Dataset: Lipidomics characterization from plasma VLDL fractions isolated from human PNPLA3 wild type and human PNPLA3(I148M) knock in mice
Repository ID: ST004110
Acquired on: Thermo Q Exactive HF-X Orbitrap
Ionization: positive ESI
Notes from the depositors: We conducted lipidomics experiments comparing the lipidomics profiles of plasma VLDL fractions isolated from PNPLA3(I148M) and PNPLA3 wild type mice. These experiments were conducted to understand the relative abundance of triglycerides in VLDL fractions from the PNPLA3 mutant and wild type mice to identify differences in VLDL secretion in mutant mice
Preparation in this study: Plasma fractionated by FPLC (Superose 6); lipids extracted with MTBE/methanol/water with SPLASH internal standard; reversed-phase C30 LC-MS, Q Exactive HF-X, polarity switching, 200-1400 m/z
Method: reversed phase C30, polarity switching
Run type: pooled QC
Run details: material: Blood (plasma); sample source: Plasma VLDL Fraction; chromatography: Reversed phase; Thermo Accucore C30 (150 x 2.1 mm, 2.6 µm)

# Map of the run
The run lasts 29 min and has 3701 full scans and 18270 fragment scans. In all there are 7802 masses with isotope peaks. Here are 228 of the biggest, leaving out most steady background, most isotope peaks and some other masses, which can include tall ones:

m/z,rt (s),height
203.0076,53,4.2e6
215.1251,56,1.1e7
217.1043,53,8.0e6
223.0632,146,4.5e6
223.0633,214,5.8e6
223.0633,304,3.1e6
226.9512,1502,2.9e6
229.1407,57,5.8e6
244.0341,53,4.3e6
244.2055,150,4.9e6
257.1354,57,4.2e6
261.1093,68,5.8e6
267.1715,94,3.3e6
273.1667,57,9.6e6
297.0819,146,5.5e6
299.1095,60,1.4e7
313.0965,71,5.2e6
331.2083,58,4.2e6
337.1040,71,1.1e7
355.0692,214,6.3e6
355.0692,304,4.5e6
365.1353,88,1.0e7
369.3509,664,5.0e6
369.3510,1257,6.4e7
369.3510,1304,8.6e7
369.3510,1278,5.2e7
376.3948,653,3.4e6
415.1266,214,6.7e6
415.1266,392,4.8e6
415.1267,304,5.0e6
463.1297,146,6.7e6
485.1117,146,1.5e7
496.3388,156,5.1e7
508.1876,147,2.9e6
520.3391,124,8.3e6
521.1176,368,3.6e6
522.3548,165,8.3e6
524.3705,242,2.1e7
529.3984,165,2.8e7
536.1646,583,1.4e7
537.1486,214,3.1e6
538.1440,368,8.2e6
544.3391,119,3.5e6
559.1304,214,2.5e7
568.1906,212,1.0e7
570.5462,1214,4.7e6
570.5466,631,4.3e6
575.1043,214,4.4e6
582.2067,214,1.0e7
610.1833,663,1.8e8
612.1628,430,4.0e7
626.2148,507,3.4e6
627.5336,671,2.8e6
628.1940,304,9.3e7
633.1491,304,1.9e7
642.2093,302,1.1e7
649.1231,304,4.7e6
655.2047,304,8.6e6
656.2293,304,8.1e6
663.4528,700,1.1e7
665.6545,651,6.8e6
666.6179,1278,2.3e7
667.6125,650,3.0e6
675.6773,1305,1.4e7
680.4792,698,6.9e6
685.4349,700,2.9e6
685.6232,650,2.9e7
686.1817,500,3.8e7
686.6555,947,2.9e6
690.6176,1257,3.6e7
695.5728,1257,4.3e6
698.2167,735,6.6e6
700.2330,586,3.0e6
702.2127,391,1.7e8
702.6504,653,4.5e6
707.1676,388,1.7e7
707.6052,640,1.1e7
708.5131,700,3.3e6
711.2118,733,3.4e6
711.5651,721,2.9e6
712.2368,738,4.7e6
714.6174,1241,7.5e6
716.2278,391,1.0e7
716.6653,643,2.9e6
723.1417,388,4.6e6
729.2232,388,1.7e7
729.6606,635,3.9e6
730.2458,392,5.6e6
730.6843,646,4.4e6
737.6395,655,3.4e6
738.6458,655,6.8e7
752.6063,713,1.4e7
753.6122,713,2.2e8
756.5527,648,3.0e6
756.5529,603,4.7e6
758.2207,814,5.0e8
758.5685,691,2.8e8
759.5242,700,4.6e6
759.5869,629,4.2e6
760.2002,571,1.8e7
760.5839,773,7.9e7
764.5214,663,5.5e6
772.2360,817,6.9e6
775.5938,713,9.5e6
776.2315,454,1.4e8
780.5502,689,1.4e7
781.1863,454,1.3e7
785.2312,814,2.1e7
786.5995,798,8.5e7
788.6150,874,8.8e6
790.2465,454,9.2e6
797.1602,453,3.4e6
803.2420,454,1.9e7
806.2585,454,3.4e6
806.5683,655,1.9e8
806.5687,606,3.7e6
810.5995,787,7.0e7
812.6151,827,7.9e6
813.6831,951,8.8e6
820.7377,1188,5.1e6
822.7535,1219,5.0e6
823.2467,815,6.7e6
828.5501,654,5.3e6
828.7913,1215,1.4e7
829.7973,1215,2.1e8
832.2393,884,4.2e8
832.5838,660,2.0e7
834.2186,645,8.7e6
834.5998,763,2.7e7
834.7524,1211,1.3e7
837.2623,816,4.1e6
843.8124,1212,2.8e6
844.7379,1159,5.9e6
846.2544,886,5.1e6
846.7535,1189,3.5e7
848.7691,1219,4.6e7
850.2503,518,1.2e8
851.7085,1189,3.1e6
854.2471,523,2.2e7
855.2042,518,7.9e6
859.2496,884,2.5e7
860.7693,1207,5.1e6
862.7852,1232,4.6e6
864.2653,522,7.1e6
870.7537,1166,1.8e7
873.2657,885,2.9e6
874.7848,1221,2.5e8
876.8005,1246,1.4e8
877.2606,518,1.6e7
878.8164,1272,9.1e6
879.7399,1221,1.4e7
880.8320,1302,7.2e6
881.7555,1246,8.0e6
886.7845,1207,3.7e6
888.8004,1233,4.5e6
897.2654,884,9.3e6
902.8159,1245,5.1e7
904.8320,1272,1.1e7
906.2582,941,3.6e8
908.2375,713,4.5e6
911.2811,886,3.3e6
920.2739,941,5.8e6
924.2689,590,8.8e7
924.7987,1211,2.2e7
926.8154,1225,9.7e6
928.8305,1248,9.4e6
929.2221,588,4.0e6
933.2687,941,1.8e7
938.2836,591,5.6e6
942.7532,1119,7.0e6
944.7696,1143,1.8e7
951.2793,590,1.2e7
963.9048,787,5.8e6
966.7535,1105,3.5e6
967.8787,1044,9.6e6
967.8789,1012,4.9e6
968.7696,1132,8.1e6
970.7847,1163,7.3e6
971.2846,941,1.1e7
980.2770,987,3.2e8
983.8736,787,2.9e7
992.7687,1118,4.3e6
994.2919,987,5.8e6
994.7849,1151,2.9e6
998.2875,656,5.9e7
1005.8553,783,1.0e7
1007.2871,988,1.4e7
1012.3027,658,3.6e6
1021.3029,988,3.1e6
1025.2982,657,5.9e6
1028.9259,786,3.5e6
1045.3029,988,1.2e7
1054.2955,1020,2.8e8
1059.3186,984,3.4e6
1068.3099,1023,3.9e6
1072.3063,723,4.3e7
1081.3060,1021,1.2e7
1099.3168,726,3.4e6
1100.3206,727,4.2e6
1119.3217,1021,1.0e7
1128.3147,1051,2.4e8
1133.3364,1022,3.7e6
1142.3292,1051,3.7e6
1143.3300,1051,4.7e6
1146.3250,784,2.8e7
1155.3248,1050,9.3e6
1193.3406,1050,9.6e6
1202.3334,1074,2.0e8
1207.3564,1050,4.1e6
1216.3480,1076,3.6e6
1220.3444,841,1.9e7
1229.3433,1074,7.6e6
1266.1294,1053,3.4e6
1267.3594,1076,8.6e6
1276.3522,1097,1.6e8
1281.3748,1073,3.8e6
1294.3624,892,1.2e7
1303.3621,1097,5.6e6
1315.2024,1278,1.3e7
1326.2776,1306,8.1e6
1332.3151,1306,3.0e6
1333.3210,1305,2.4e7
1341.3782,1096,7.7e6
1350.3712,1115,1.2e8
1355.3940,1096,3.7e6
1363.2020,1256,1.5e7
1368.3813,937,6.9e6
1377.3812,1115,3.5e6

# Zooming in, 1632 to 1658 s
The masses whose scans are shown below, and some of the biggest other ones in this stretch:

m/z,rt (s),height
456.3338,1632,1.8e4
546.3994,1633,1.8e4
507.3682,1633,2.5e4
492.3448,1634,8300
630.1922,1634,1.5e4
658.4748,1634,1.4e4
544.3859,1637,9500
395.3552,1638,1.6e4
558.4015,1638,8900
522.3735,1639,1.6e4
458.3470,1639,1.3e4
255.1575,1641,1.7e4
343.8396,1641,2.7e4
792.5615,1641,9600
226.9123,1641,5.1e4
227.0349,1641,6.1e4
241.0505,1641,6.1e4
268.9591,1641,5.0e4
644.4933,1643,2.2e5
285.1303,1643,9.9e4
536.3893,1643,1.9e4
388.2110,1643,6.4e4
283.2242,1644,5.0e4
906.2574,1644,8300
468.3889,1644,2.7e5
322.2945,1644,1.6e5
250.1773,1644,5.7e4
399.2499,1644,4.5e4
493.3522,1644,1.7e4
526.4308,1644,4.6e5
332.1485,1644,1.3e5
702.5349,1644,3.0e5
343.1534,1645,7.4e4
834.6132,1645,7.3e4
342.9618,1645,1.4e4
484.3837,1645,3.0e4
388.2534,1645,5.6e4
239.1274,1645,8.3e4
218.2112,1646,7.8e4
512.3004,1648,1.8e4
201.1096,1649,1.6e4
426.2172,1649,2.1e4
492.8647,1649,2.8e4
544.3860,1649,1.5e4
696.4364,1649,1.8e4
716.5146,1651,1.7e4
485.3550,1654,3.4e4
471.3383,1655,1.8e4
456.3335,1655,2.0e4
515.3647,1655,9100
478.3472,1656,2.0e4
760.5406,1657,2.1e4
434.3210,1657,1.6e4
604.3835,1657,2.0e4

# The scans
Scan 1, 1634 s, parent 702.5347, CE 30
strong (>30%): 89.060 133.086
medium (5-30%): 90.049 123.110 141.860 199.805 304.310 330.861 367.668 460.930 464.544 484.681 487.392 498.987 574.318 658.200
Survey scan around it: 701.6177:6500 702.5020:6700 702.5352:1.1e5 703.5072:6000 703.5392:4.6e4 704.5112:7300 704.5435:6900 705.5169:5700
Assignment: The ion is C35H76NO12+. A better scan would help confirm this.

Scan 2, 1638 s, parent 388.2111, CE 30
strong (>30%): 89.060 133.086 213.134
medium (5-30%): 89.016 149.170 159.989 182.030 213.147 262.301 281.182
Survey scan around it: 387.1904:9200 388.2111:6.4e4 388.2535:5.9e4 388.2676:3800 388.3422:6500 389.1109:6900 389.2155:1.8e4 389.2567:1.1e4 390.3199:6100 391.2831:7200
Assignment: Low-mass fragments fit 133.086 C6H13O3+, 89.060 C4H9O2+. Commonly read as 133.086 (polyethylene glycol unit), 89.060 (polyethylene glycol unit), though other structures fit. The spectrum may be mixed.

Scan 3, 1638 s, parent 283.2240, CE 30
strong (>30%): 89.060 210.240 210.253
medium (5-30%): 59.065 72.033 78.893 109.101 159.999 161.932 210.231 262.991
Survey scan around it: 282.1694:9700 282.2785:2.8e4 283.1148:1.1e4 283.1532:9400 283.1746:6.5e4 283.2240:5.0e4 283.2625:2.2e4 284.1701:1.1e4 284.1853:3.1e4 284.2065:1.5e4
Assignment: Low-mass fragments fit 89.060 C4H9O2+. Commonly read as 89.060 (polyethylene glycol unit), though other structures fit. The spectrum may be mixed.

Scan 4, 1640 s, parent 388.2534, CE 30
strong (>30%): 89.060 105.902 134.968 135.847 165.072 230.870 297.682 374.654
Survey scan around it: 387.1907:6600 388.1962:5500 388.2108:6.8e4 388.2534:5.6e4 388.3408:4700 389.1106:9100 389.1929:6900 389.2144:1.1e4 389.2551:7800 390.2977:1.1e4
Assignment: [M+NH4]+ of C16H34O9, probably Octaethylene glycol, OCCOCCOCCOCCOCCOCCOCCOCCO. Much of the strong signal is not assigned to this ion. The spectrum may be mixed.

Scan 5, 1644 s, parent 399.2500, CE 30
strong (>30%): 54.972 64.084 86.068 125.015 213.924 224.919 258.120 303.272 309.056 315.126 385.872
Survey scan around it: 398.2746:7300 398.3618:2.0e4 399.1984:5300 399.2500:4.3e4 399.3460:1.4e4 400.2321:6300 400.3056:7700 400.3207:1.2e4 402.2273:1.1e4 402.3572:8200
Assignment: Best ion formula, uncertain: C18H40O7P+. Much of the strong signal is not assigned to this ion.

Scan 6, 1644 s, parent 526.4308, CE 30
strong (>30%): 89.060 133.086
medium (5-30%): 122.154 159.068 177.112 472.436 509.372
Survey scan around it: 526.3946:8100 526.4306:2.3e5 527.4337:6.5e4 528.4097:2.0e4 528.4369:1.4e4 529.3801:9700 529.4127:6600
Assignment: Likely formula C27H56O8 ([M+NH4]+, ion C27H60NO8+). Confidence 0.93. Likely class: Organooxygen compounds.
Chance of each structure for C27H56O8 [M+NH4]+: CCCCCCCCCCCCCOCCOCCOCCOCCOCCOCCOCCO (19%) | CCCCCCCCCCCC(C)OCCOCCOCCOCCOCCOCCOCCO (in silico) (10%) | none of these (71%)

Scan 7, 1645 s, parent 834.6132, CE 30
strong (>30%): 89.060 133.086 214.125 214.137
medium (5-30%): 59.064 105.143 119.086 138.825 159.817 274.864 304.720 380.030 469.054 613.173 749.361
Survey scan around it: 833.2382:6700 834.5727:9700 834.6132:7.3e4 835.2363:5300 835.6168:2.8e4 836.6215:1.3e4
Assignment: Best ion formula, uncertain: C41H88NO15+. A better scan would help confirm this.

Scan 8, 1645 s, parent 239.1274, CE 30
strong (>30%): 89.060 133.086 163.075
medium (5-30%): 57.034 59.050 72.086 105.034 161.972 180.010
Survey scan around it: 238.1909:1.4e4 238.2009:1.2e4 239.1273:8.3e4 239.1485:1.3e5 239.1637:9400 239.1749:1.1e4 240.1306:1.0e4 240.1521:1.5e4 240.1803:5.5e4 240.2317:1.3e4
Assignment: Likely formula C13H18O4 ([M+H]+, ion C13H19O4+). Confidence 0.93. Likely class: Benzene and substituted derivatives.
Peak assignments: 163.075 C10H11O2+ (C3H8O2 lost) | 133.086 C6H13O3+ | 105.034 C7H5O+ | 89.060 C4H9O2+ | 59.050 C3H7O+ | 57.034 C3H5O+

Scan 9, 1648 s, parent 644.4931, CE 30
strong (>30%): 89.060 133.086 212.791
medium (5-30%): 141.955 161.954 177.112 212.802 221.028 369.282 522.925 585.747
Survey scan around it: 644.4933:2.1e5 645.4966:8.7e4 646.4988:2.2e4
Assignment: Tentatively CCCCCCCCCCCCOCCOCCOCCOCCOCCOCCOCCOCCOCCOCCO or a related isomer (C32H66O11, [M+NH4]+). Confidence 0.60.
Peak assignments: 177.112 C8H17O4+ | 133.086 C6H13O3+ | 89.060 C4H9O2+

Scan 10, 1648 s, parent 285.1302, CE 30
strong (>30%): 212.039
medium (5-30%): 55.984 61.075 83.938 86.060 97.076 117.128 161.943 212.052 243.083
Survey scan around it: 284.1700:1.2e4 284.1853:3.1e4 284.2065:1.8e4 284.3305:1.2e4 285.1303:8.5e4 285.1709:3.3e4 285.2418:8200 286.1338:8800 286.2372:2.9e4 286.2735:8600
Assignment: Losses from the precursor: C3H6 to 243.083. Low-mass fragments fit 117.128 C7H17O+, 86.060 C4H8NO+.

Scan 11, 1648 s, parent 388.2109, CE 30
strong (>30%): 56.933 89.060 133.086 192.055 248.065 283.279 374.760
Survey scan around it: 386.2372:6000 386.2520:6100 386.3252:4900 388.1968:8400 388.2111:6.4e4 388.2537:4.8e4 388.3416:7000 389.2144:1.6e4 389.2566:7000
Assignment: Best ion formula, uncertain: C22H30NO5+. Much of the strong signal is not assigned to this ion.

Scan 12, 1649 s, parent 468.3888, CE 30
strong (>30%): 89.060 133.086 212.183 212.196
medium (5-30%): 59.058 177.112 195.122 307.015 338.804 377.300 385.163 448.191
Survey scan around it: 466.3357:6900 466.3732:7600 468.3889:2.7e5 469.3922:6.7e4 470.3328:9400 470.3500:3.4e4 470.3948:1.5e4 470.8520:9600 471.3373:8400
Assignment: Likely formula C24H50O7 ([M+NH4]+, ion C24H54NO7+). Confidence 0.73.
Chance of each structure for C24H50O7 [M+NH4]+: Hexaethylene glycol monododecyl ether, CCCCCCCCCCCCOCCOCCOCCOCCOCCOCCO (36%) | CCCCCCCCCCOCCOCCOCCOCCOCCOCCOCC (6%) | none of these (58%)
Peak assignments: 195.122 C8H19O5+

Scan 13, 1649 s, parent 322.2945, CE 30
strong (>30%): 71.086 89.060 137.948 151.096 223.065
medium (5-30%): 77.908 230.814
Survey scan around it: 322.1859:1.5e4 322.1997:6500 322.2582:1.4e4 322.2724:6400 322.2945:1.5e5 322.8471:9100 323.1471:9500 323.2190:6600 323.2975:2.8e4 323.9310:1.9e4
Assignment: Best ion formula, uncertain: C17H40NO4+. This spectrum alone may not be enough to confirm it. Confidence 0.81.
Chance of each structure for C17H36O4 [M+NH4]+: 2-[2-(2-undecoxyethoxy)ethoxy]ethanol, CCCCCCCCCCCOCCOCCOCCO (51%) | none of these (49%)
Peak assignments: 151.096 C6H15O4+ | 71.086 C5H11+

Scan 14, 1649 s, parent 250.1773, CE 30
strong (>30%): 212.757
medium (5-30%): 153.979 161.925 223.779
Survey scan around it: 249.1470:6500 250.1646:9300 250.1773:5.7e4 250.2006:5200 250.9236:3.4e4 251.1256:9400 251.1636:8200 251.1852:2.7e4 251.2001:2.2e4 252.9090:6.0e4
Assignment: Best ion formula, uncertain: C13H25NNaO2+. This ion alone may not settle the call. Much of the strong signal is not assigned to this ion.

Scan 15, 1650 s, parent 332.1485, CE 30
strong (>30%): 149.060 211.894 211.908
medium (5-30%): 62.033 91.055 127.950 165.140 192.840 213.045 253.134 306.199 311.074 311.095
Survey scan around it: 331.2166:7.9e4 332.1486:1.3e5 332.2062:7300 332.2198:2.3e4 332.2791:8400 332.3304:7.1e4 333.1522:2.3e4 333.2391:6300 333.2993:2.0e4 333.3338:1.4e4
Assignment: Best ion formula, uncertain: C18H22NO5+. Much of the strong signal is not assigned to this ion.

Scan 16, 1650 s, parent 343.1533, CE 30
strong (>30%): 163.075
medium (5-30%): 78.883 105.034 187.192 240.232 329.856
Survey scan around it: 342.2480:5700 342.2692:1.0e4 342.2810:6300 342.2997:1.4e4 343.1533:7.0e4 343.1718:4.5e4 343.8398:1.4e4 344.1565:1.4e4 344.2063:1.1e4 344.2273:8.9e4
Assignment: Tentatively Di(propylene glycol) dibenzoate, CC(COCC(C)OC(=O)c1ccccc1)OC(=O)c1ccccc1 or a related isomer (C20H22O5, [M+H]+). A better scan would help confirm this. Confidence 0.68.
Chance of each structure for C20H22O5 [M+H]+: Di(propylene glycol) dibenzoate, CC(COCC(C)OC(=O)c1ccccc1)OC(=O)c1ccccc1 (32%) | 2-(2-benzoyloxypropoxy)propyl benzoate, CC(COC(=O)c1ccccc1)OCC(C)OC(=O)c1ccccc1 (8%) | 3-(3-benzoyloxypropoxy)propyl benzoate, O=C(OCCCOCCCOC(=O)c1ccccc1)c1ccccc1 (3%) | none of these (57%)
Peak assignments: 163.075 C10H11O2+ | 105.034 C7H5O+

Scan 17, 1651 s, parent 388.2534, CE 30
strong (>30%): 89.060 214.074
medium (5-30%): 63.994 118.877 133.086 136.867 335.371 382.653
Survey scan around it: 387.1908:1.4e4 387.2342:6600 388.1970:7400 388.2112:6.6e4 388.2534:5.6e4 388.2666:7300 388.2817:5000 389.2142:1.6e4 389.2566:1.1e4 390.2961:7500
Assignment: Best ion formula, uncertain: C16H38NO9+. Much of the strong signal is not assigned to this ion. The spectrum may be mixed.

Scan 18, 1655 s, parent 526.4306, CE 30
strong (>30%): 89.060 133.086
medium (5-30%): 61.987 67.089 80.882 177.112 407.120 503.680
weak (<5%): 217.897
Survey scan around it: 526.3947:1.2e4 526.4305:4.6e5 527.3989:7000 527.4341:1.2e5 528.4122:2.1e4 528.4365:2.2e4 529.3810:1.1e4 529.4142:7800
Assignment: Likely formula C27H56O8 ([M+NH4]+, ion C27H60NO8+). Confidence 0.94. Likely class: Organooxygen compounds.
Chance of each structure for C27H56O8 [M+NH4]+: CCCCCCCCCCCCCOCCOCCOCCOCCOCCOCCOCCO (19%) | CCCCCCCCCCCC(C)OCCOCCOCCOCCOCCOCCOCCO (in silico) (10%) | none of these (71%)

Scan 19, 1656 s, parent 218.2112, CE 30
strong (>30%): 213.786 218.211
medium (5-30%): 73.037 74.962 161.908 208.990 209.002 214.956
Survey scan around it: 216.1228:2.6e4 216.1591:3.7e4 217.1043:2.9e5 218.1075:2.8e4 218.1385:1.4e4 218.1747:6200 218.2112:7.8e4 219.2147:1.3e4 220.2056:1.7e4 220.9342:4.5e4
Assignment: Best ion formula, uncertain: C12H28NO2+.

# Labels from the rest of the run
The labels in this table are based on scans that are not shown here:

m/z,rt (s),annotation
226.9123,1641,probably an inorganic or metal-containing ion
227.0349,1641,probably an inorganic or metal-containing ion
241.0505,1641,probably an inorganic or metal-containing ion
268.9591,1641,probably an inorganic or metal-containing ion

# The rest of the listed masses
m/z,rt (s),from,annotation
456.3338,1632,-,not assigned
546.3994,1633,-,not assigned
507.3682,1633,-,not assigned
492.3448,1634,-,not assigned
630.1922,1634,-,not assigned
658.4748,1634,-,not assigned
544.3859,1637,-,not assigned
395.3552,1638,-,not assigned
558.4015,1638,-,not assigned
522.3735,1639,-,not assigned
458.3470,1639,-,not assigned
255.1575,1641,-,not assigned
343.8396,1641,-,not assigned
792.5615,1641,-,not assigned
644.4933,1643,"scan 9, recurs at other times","tentatively CCCCCCCCCCCCOCCOCCOCCOCCOCCOCCOCCOCCOCCOCCO or an isomer, C32H66O11 [M+NH4]+, usually a lab contaminant (perhaps background, or a peak's tail)"
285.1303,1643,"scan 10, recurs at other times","not assigned (perhaps background, or a peak's tail)"
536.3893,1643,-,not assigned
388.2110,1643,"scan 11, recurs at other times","tentatively C22H30NO5+ (the spectrum may be mixed) (perhaps background, or a peak's tail)"
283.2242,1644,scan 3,not assigned
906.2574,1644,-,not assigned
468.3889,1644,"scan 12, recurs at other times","probably C24H50O7 [M+NH4]+ (perhaps background, or a peak's tail)"
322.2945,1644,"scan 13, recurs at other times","tentatively C17H40NO4+ (perhaps background, or a peak's tail)"
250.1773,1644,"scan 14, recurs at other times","tentatively C13H25NNaO2+ (the spectrum may be mixed) (perhaps background, or a peak's tail)"
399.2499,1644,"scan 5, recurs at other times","tentatively C18H40O7P+ (the spectrum may be mixed) (perhaps background, or a peak's tail)"
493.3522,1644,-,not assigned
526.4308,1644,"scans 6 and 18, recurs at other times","probably C27H56O8 [M+NH4]+ (perhaps background, or a peak's tail)"
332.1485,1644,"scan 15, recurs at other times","tentatively C18H22NO5+ (the spectrum may be mixed) (perhaps background, or a peak's tail)"
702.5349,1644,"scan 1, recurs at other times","probably C35H76NO12+ (perhaps background, or a peak's tail)"
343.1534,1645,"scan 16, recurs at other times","tentatively Di(propylene glycol) dibenzoate or an isomer, C20H22O5 [M+H]+, usually a lab contaminant (perhaps background, or a peak's tail)"
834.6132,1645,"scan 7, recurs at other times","tentatively C41H88NO15+ (perhaps background, or a peak's tail)"
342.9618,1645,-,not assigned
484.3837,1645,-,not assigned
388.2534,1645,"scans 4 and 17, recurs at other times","likely Octaethylene glycol, C16H34O9 [M+NH4]+ (the spectrum may be mixed), usually a lab contaminant (perhaps background, or a peak's tail)"
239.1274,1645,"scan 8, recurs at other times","probably C13H18O4 [M+H]+ (perhaps background, or a peak's tail)"
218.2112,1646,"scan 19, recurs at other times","tentatively C12H28NO2+ (perhaps background, or a peak's tail)"
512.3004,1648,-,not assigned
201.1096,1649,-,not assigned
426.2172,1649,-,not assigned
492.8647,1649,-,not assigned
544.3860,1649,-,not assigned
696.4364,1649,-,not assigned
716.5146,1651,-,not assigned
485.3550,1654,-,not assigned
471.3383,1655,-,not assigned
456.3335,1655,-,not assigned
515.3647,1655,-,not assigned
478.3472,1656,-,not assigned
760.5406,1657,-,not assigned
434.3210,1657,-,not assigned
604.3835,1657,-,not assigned